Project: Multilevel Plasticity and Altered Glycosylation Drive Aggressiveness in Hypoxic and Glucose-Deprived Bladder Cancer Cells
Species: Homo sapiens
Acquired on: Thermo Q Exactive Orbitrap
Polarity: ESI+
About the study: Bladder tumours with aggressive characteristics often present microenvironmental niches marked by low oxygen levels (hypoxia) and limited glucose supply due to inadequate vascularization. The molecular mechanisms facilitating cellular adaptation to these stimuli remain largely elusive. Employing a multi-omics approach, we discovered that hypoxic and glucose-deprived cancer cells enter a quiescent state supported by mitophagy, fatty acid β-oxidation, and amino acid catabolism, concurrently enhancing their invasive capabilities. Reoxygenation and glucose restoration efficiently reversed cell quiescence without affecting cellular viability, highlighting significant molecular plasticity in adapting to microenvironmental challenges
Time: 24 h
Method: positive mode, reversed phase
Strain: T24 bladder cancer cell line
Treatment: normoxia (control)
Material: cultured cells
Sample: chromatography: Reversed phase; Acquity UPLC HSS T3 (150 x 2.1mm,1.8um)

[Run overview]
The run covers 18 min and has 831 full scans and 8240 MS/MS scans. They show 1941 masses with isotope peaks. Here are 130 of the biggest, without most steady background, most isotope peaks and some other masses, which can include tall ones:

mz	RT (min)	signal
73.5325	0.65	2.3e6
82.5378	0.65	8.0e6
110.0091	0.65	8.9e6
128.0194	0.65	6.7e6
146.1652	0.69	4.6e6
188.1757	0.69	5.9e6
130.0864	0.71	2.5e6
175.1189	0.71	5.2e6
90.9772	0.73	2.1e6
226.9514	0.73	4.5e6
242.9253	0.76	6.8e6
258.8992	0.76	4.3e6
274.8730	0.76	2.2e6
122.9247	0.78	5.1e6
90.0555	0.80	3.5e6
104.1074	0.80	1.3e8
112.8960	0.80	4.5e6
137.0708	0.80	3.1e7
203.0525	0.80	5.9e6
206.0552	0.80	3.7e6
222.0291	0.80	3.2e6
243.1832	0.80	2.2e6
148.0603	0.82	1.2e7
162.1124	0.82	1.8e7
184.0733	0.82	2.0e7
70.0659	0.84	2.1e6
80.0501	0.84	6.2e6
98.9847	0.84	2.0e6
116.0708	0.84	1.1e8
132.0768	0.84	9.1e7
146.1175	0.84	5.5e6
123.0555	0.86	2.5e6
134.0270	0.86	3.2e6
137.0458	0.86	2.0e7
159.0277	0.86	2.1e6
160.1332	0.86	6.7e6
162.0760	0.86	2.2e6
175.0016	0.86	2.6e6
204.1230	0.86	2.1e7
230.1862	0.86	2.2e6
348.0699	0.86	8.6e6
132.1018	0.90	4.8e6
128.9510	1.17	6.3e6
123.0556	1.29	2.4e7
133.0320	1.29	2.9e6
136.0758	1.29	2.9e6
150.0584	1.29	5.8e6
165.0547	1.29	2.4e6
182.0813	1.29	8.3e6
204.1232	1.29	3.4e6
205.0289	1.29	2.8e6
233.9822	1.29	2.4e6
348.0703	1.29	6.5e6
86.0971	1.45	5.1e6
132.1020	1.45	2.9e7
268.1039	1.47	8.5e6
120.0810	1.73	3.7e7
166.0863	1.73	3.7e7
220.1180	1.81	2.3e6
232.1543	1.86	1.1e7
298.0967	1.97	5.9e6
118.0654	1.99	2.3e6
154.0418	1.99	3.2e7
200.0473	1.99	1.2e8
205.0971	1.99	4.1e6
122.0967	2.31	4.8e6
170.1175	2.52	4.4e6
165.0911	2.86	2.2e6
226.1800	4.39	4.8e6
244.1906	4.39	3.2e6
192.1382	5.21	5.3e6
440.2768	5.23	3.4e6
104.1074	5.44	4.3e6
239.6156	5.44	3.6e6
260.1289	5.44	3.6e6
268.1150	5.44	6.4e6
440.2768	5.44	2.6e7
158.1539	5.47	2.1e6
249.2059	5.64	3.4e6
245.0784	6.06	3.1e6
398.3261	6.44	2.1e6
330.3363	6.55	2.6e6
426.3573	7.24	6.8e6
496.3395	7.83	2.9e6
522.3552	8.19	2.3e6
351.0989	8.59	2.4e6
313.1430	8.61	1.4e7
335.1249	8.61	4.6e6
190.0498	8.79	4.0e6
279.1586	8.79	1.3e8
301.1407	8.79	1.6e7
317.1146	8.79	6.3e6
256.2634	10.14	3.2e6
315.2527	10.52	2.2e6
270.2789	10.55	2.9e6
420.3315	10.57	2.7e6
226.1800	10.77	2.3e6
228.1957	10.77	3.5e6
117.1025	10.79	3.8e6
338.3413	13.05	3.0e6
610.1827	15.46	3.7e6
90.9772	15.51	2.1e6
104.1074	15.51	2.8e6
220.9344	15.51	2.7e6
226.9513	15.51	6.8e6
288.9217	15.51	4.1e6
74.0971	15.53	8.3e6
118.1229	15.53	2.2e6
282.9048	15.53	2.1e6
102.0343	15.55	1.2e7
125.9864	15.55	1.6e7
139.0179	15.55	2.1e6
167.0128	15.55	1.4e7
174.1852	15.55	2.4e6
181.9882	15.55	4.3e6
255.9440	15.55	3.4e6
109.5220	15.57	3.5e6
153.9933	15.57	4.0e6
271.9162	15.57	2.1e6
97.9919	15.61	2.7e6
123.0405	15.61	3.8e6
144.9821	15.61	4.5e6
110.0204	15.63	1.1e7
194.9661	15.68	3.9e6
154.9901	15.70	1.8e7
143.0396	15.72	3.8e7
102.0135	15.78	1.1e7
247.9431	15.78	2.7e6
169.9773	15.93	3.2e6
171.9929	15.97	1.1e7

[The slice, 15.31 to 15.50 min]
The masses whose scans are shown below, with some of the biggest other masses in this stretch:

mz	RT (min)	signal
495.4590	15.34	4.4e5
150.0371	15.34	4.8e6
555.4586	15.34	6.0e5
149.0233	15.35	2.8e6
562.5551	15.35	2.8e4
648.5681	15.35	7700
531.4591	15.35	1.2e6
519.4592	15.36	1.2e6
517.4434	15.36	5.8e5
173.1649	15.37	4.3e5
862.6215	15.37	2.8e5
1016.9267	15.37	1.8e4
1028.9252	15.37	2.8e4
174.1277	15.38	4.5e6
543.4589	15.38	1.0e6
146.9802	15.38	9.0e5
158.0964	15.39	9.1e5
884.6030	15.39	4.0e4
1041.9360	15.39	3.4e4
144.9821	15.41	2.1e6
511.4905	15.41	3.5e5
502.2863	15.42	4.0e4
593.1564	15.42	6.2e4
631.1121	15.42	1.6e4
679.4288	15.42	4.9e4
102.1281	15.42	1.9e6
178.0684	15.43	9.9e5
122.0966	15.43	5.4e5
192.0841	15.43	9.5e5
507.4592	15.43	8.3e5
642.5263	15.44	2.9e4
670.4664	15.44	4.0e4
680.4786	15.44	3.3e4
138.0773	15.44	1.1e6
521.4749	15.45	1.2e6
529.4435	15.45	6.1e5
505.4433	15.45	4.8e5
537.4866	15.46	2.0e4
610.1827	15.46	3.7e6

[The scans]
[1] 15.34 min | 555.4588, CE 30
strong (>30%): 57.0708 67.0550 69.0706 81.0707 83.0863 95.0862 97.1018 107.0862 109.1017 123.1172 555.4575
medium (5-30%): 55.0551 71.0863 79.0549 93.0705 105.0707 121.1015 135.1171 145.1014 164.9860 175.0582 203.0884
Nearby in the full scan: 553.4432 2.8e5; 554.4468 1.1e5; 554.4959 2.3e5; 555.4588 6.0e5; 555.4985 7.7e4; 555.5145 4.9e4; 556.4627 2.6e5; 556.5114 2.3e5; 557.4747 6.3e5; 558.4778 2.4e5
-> Small ions: 145.1014 C11H13+, 135.1171 C10H15+, 123.1172 C9H15+, 121.1015 C9H13+, 109.1017 C8H13+, 107.0862 C8H11+, 105.0707 C8H9+, 97.1018 C7H13+, 95.0862 C7H11+, 93.0705 C7H9+, 83.0863 C6H11+, 81.0707 C6H9+, 79.0549 C6H7+, 71.0863 C5H11+, 69.0706 C5H9+, 67.0550 C5H7+, 57.0708 C4H9+, 55.0551 C4H7+. No confident formula. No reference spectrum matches.

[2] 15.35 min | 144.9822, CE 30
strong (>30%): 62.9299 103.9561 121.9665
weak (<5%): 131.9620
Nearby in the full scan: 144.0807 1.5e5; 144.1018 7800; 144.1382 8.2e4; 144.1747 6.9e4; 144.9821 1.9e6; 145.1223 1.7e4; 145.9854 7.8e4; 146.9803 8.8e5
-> Reads as inorganic or metal-containing ion.

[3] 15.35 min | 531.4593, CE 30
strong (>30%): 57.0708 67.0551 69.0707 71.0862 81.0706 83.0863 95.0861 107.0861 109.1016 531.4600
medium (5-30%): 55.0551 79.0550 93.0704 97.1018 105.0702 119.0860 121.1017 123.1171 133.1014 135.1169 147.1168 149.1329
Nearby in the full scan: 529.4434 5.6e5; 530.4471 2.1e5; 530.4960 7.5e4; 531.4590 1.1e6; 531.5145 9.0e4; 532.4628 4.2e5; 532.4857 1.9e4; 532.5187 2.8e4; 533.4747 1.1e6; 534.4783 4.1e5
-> Small ions: 149.1329 C11H17+, 147.1168 C11H15+, 135.1169 C10H15+, 133.1014 C10H13+, 123.1171 C9H15+, 121.1017 C9H13+, 119.0860 C9H11+, 109.1016 C8H13+, 107.0861 C8H11+, 105.0702 C8H9+, 97.1018 C7H13+, 95.0861 C7H11+, 93.0704 C7H9+, 83.0863 C6H11+, 81.0706 C6H9+, 79.0550 C6H7+, 71.0862 C5H11+, 69.0707 C5H9+, 67.0551 C5H7+, 57.0708 C4H9+, 55.0551 C4H7+. No confident formula. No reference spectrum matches.

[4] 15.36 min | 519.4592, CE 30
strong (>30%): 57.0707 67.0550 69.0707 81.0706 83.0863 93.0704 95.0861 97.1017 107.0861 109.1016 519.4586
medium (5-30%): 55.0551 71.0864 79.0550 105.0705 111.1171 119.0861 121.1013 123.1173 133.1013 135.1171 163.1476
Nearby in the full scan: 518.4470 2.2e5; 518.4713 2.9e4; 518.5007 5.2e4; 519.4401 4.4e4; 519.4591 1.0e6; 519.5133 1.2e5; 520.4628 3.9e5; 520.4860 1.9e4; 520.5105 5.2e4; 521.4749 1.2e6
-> Small ions: 135.1171 C10H15+, 133.1013 C10H13+, 123.1173 C9H15+, 121.1013 C9H13+, 119.0861 C9H11+, 111.1171 C8H15+, 109.1016 C8H13+, 107.0861 C8H11+, 105.0705 C8H9+, 97.1017 C7H13+, 95.0861 C7H11+, 93.0704 C7H9+, 83.0863 C6H11+, 81.0706 C6H9+, 79.0550 C6H7+, 71.0864 C5H11+, 69.0707 C5H9+, 67.0550 C5H7+, 57.0707 C4H9+, 55.0551 C4H7+. Formula candidates: C34H63OS+ 0.42. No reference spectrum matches.

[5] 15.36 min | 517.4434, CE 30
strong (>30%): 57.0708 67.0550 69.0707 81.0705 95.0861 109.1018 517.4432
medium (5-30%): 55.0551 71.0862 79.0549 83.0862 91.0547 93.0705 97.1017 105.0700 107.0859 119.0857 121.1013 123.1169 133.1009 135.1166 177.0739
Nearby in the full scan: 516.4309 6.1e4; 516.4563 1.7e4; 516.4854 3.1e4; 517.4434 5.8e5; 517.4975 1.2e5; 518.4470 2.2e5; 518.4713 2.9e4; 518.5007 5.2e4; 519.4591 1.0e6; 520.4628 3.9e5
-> Small ions: 123.1169 C9H15+, 121.1013 C9H13+, 119.0857 C9H11+, 109.1018 C8H13+, 107.0859 C8H11+, 105.0700 C8H9+, 97.1017 C7H13+, 95.0861 C7H11+, 93.0705 C7H9+, 91.0547 C7H7+, 83.0862 C6H11+, 81.0705 C6H9+, 79.0549 C6H7+, 71.0862 C5H11+, 69.0707 C5H9+, 67.0550 C5H7+, 57.0708 C4H9+, 55.0551 C4H7+. No confident formula. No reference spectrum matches.

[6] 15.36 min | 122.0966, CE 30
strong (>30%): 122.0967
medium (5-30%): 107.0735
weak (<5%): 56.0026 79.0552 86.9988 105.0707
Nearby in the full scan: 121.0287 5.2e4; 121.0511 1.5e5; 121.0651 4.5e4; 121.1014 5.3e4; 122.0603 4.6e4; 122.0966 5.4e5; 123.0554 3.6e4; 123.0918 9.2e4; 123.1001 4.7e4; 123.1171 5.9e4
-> Ion C8H12N+, likely [M+H]+ of C8H11N; structure open.
Possible structures for C8H11N [M+H]+ (probability): 33% 2,5-Xylidine, Cc1ccc(C)c(N)c1; 13% 3,4-Dimethylaniline, Cc1ccc(N)cc1C; 11% 2,4-Dimethylaniline, Cc1ccc(N)c(C)c1; 43% something else
Peak formulas, by exact mass: 122.0967 C8H12N+ precursor; 107.0735 C7H9N+•; 105.0707 C8H9+; 79.0552 C6H7+

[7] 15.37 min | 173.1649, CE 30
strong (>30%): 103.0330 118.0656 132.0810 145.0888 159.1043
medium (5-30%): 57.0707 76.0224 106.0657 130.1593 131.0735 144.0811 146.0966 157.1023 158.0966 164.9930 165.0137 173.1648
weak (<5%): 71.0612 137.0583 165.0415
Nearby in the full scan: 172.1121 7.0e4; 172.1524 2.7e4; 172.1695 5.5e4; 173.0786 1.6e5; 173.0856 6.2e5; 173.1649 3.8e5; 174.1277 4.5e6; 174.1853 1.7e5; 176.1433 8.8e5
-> Small ions: 130.1593 C8H20N+, 57.0707 C4H9+. No confident formula. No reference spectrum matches. The spectrum may be mixed.

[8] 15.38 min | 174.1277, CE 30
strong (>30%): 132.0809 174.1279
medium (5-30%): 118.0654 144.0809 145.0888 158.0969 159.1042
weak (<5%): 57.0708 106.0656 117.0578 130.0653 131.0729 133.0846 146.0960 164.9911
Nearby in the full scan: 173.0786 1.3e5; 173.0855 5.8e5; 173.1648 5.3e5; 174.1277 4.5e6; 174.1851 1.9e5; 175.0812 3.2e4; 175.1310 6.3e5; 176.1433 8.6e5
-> [M+H]+ of C12H15N, probably 2,2,4-Trimethyl-1,2-dihydroquinoline, CC1=CC(C)(C)Nc2ccccc21.
Possible structures for C12H15N [M+H]+ (probability): 88% 2,2,4-Trimethyl-1,2-dihydroquinoline, CC1=CC(C)(C)Nc2ccccc21; 12% something else
Peak formulas, by exact mass: 174.1279 C12H16N+ precursor; 159.1042 C11H13N+•; 158.0969 C11H12N+; 145.0888 C10H11N+•; 144.0809 C10H10N+; 132.0809 C9H10N+; 118.0654 C8H8N+; 106.0656 C7H8N+; 57.0708 C4H9+

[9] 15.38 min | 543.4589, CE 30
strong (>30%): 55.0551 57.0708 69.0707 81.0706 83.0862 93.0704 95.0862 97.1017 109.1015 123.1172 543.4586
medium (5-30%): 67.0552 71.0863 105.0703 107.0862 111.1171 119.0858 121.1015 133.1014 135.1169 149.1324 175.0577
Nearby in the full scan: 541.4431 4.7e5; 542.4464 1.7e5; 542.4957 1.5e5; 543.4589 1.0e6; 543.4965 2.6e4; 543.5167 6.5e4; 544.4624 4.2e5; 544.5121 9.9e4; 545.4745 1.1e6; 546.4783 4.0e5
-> Small ions: 149.1324 C11H17+, 135.1169 C10H15+, 133.1014 C10H13+, 123.1172 C9H15+, 121.1015 C9H13+, 119.0858 C9H11+, 111.1171 C8H15+, 109.1015 C8H13+, 107.0862 C8H11+, 105.0703 C8H9+, 97.1017 C7H13+, 95.0862 C7H11+, 93.0704 C7H9+, 83.0862 C6H11+, 81.0706 C6H9+, 71.0863 C5H11+, 69.0707 C5H9+, 67.0552 C5H7+, 57.0708 C4H9+, 55.0551 C4H7+. No confident formula. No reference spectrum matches.

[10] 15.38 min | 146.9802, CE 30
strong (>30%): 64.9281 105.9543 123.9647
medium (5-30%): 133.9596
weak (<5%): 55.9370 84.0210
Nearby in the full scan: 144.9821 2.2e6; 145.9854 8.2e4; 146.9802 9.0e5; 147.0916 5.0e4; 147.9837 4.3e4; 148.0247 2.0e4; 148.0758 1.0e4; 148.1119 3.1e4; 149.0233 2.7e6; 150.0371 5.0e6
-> Reads as inorganic or metal-containing ion.

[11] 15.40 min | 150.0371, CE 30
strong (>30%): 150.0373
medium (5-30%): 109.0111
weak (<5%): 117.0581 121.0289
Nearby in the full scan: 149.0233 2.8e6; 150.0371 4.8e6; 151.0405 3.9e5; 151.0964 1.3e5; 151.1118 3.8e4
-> Ion formula C8H8NS+; adduct and structure open.
Peak formulas, by exact mass: 150.0373 C8H8NS+ precursor; 109.0111 C6H5S+

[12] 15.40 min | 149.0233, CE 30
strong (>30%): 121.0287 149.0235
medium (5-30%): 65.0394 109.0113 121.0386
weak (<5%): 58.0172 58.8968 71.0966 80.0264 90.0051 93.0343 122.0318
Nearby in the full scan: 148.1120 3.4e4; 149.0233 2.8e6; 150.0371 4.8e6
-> Ion formula C8H5O3+; adduct and structure open.
Peak formulas, by exact mass: 149.0235 C8H5O3+ precursor; 121.0287 C7H5O2+; 93.0343 C6H5O+; 65.0394 C5H5+

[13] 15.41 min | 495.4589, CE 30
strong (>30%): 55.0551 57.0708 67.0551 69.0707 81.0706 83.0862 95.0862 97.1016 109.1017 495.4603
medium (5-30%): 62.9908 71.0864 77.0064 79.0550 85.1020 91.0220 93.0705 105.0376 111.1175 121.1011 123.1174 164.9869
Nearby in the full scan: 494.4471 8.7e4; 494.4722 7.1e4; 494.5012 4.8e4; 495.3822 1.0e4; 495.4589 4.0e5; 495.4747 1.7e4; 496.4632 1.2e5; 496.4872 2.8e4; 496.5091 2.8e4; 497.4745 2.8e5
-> Ion formula probably C32H63OS+.
Peak formulas, by exact mass: 495.4603 C32H63OS+ precursor; 123.1174 C9H15+; 121.1011 C9H13+; 111.1175 C8H15+; 109.1017 C8H13+; 105.0376 C4H9OS+; 97.1016 C7H13+; 95.0862 C7H11+; 93.0705 C7H9+; 91.0220 C3H7OS+; 85.1020 C6H13+; 83.0862 C6H11+; 81.0706 C6H9+; 79.0550 C6H7+; 77.0064 C2H5OS+; 71.0864 C5H11+; 69.0707 C5H9+; 67.0551 C5H7+; 62.9908 CH3OS+; 57.0708 C4H9+; 55.0551 C4H7+

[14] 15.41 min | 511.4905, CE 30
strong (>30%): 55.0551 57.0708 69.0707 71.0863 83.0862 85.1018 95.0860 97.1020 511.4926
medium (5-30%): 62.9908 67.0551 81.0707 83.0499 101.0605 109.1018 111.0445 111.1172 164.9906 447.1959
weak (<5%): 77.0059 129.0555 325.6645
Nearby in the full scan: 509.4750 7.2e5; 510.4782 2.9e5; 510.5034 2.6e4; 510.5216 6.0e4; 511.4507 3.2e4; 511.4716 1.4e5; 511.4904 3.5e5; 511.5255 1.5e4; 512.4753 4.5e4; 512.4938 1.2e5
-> Ion formula probably C33H67OS+.
Peak formulas, by exact mass: 511.4926 C33H67OS+ precursor; 111.1172 C8H15+; 109.1018 C8H13+; 97.1020 C7H13+; 95.0860 C7H11+; 85.1018 C6H13+; 83.0862 C6H11+; 83.0499 C5H7O+; 81.0707 C6H9+; 77.0059 C2H5OS+; 71.0863 C5H11+; 69.0707 C5H9+; 67.0551 C5H7+; 62.9908 CH3OS+; 57.0708 C4H9+; 55.0551 C4H7+

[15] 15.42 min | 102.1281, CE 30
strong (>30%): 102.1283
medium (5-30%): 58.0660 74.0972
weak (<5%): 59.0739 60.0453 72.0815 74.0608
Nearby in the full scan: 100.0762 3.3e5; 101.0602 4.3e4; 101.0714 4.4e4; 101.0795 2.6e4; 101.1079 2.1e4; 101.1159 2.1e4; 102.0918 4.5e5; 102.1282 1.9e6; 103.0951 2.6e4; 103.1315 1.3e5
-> [M+H]+ of C6H15N, probably Triethylamine, CCN(CC)CC. Likely class: Organonitrogen compounds.
Possible structures for C6H15N [M+H]+ (probability): 76% Triethylamine, CCN(CC)CC; 24% something else
Peak formulas, by exact mass: 102.1283 C6H16N+ precursor; 74.0972 C4H12N+; 72.0815 C4H10N+; 58.0660 C3H8N+

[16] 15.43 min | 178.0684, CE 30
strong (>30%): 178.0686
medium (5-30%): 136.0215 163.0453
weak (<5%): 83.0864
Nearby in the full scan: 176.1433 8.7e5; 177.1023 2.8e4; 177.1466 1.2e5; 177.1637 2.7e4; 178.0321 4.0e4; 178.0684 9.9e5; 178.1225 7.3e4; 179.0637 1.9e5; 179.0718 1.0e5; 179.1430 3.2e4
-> Ion C10H12NS+, likely [M+H]+ of C10H11NS; structure open.
Possible structures for C10H11NS [M+H]+ (probability): 12% 7-propan-2-ylthieno[2,3-c]pyridine, CC(C)c1nccc2ccsc12; 88% something else
Peak formulas, by exact mass: 178.0686 C10H12NS+ precursor; 163.0453 C9H9NS+•; 136.0215 C7H6NS+

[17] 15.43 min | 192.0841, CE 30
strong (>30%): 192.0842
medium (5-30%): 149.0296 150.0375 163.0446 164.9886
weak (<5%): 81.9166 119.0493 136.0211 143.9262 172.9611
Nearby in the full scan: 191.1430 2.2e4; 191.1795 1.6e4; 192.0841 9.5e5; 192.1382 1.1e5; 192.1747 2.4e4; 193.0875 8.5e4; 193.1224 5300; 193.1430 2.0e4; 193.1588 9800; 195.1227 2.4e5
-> Ion formula probably C11H14NS+. The call may need more than this one scan.

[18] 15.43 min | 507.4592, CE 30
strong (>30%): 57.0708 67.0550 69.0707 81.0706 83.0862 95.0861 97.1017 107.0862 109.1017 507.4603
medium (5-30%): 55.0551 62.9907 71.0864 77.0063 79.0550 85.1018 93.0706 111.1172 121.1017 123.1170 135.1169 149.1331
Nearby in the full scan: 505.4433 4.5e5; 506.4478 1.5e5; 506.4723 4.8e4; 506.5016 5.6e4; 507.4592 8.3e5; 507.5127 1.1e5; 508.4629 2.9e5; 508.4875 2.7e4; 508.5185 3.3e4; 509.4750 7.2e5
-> Small ions: 149.1331 C11H17+, 135.1169 C10H15+, 123.1170 C9H15+, 121.1017 C9H13+, 111.1172 C8H15+, 109.1017 C8H13+, 107.0862 C8H11+, 97.1017 C7H13+, 95.0861 C7H11+, 93.0706 C7H9+, 85.1018 C6H13+, 83.0862 C6H11+, 81.0706 C6H9+, 79.0550 C6H7+, 71.0864 C5H11+, 69.0707 C5H9+, 67.0550 C5H7+, 57.0708 C4H9+, 55.0551 C4H7+. Formula candidates: C33H63OS+ 0.42. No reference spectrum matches.

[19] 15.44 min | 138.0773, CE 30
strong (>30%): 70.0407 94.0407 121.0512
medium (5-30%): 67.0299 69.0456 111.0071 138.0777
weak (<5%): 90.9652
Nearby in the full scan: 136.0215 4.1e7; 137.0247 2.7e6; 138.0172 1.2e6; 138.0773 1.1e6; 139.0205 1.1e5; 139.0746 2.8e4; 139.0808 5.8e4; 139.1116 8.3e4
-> Ion C5H8N5+, likely [M+H]+ of C5H7N5; structure open. The spectrum may be mixed.
Peak formulas, by exact mass: 138.0777 C5H8N5+ precursor; 121.0512 C5H5N4+; 94.0407 C4H4N3+; 69.0456 C3H5N2+; 67.0299 C3H3N2+

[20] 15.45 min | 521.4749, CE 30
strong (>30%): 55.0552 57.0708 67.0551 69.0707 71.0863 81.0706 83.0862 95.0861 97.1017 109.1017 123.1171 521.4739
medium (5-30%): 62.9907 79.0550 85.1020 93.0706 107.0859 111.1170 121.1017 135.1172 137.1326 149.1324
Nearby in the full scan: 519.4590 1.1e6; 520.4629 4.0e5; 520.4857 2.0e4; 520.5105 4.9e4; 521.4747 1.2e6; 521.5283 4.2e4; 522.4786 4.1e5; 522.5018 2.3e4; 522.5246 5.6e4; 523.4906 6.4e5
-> Small ions: 137.1326 C10H17+, 135.1172 C10H15+, 123.1171 C9H15+, 121.1017 C9H13+, 111.1170 C8H15+, 109.1017 C8H13+, 107.0859 C8H11+, 97.1017 C7H13+, 95.0861 C7H11+, 93.0706 C7H9+, 85.1020 C6H13+, 83.0862 C6H11+, 81.0706 C6H9+, 79.0550 C6H7+, 71.0863 C5H11+, 69.0707 C5H9+, 67.0551 C5H7+, 57.0708 C4H9+. Formula candidates: C34H65OS+ 0.42. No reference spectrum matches.

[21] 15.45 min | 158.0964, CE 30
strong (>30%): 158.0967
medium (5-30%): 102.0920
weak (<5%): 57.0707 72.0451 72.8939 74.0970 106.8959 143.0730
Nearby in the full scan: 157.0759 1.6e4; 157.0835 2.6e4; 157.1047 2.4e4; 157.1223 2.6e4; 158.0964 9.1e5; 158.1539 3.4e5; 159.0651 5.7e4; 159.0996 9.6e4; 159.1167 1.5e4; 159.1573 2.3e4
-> Ion formula probably C11H12N+. This scan alone may not settle the call.

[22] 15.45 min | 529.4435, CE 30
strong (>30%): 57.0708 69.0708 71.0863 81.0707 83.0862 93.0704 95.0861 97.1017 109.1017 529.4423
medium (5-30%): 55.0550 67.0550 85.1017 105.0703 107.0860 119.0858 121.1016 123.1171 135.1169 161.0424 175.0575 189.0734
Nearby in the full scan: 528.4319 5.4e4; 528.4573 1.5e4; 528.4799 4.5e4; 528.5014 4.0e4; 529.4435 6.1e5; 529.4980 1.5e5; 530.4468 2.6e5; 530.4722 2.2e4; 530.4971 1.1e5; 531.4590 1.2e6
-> Small ions: 135.1169 C10H15+, 123.1171 C9H15+, 121.1016 C9H13+, 119.0858 C9H11+, 109.1017 C8H13+, 107.0860 C8H11+, 105.0703 C8H9+, 97.1017 C7H13+, 95.0861 C7H11+, 93.0704 C7H9+, 85.1017 C6H13+, 83.0862 C6H11+, 81.0707 C6H9+, 71.0863 C5H11+, 69.0708 C5H9+, 67.0550 C5H7+, 55.0550 C4H7+. No confident formula. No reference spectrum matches.

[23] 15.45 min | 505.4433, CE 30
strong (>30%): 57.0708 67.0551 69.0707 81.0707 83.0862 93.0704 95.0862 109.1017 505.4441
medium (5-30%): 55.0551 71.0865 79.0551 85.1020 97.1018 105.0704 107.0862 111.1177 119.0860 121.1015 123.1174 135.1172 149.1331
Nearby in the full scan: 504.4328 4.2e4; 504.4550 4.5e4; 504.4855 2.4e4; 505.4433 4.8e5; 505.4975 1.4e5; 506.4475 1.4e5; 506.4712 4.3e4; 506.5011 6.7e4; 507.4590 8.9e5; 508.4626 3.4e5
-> Formula candidates: C33H61OS+ 0.52. Assuming C33H61OS+: assigned ions: 149.1331 C11H17+, 135.1172 C10H15+, 123.1174 C9H15+, 121.1015 C9H13+, 119.0860 C9H11+, 111.1177 C8H15+, 109.1017 C8H13+, 107.0862 C8H11+, 105.0704 C8H9+, 97.1018 C7H13+, 95.0862 C7H11+, 93.0704 C7H9+, 85.1020 C6H13+, 83.0862 C6H11+, 81.0707 C6H9+, 79.0551 C6H7+, 71.0865 C5H11+, 69.0707 C5H9+, 67.0551 C5H7+, 57.0708 C4H9+, 55.0551 C4H7+. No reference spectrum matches.

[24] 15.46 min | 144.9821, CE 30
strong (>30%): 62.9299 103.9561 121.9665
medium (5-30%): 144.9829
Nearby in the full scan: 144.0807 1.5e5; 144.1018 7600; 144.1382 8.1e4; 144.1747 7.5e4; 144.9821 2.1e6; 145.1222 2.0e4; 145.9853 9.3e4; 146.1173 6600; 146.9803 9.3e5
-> Reads as inorganic or metal-containing ion.

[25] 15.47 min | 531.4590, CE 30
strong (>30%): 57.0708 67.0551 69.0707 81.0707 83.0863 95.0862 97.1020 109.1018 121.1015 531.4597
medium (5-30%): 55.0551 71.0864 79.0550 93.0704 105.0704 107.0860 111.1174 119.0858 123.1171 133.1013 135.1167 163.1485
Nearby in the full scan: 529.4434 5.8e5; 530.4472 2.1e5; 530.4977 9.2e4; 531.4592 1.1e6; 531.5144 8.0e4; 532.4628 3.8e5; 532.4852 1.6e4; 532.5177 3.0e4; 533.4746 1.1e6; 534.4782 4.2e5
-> Small ions: 163.1485 C12H19+, 135.1167 C10H15+, 133.1013 C10H13+, 123.1171 C9H15+, 121.1015 C9H13+, 119.0858 C9H11+, 111.1174 C8H15+, 109.1018 C8H13+, 107.0860 C8H11+, 105.0704 C8H9+, 97.1020 C7H13+, 95.0862 C7H11+, 93.0704 C7H9+, 83.0863 C6H11+, 81.0707 C6H9+, 79.0550 C6H7+, 71.0864 C5H11+, 69.0707 C5H9+, 67.0551 C5H7+, 57.0708 C4H9+, 55.0551 C4H7+. No confident formula. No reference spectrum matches.

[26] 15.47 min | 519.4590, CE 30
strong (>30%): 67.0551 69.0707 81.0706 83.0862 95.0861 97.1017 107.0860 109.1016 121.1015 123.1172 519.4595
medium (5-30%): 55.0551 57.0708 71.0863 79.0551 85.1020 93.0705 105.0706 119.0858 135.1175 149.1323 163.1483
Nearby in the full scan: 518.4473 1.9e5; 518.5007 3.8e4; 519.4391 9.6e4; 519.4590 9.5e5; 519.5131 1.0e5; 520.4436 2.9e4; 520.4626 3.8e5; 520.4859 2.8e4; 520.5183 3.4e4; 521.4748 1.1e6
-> Small ions: 163.1483 C12H19+, 135.1175 C10H15+, 123.1172 C9H15+, 121.1015 C9H13+, 119.0858 C9H11+, 109.1016 C8H13+, 107.0860 C8H11+, 105.0706 C8H9+, 97.1017 C7H13+, 95.0861 C7H11+, 93.0705 C7H9+, 85.1020 C6H13+, 83.0862 C6H11+, 81.0706 C6H9+, 79.0551 C6H7+, 71.0863 C5H11+, 69.0707 C5H9+, 67.0551 C5H7+, 57.0708 C4H9+, 55.0551 C4H7+. Formula candidates: C34H63OS+ 0.40. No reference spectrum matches.

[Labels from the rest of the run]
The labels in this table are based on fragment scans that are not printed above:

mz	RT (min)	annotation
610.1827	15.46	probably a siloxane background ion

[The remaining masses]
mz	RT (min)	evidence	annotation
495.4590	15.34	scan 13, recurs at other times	tentatively C32H63OS+ (perhaps background, or a peak's tail)
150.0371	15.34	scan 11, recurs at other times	C8H8NS+ (perhaps background, or a peak's tail)
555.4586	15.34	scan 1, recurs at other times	unassigned (perhaps background, or a peak's tail)
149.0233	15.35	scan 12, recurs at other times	C8H5O3+ (perhaps background, or a peak's tail)
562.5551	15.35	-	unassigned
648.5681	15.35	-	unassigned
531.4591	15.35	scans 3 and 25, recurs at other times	unassigned (perhaps background, or a peak's tail)
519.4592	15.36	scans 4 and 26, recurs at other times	unassigned (perhaps background, or a peak's tail)
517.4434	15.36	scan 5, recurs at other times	unassigned (perhaps background, or a peak's tail)
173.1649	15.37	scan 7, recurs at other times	unassigned (perhaps background, or a peak's tail)
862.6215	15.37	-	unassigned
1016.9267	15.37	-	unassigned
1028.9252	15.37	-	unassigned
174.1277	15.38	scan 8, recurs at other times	likely 2,2,4-Trimethyl-1,2-dihydroquinoline, C12H15N [M+H]+, usually a lab contaminant (perhaps background, or a peak's tail)
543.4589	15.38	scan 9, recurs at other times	unassigned (perhaps background, or a peak's tail)
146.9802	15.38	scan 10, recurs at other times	probably an inorganic or metal-containing ion (perhaps background, or a peak's tail)
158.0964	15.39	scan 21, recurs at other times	tentatively C11H12N+ (perhaps background, or a peak's tail)
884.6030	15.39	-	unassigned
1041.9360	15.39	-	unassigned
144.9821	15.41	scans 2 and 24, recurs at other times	probably an inorganic or metal-containing ion (perhaps background, or a peak's tail)
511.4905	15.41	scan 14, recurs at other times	tentatively C33H67OS+ (perhaps background, or a peak's tail)
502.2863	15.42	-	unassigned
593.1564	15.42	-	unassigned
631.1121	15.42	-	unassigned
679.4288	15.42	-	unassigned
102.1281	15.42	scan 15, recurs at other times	likely Triethylamine, C6H15N [M+H]+, usually a lab contaminant (perhaps background, or a peak's tail)
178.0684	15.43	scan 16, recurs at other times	probably C10H11NS [M+H]+ (perhaps background, or a peak's tail)
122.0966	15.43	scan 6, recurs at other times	probably C8H11N [M+H]+ (perhaps background, or a peak's tail)
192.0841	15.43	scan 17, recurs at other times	tentatively C11H14NS+ (perhaps background, or a peak's tail)
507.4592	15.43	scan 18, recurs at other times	unassigned (perhaps background, or a peak's tail)
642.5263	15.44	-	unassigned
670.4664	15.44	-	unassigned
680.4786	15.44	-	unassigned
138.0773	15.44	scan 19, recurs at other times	probably C5H7N5 [M+H]+ (the spectrum may be mixed) (perhaps background, or a peak's tail)
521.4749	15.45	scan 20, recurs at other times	unassigned (perhaps background, or a peak's tail)
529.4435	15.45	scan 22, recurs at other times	unassigned (perhaps background, or a peak's tail)
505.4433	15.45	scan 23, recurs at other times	unassigned (perhaps background, or a peak's tail)
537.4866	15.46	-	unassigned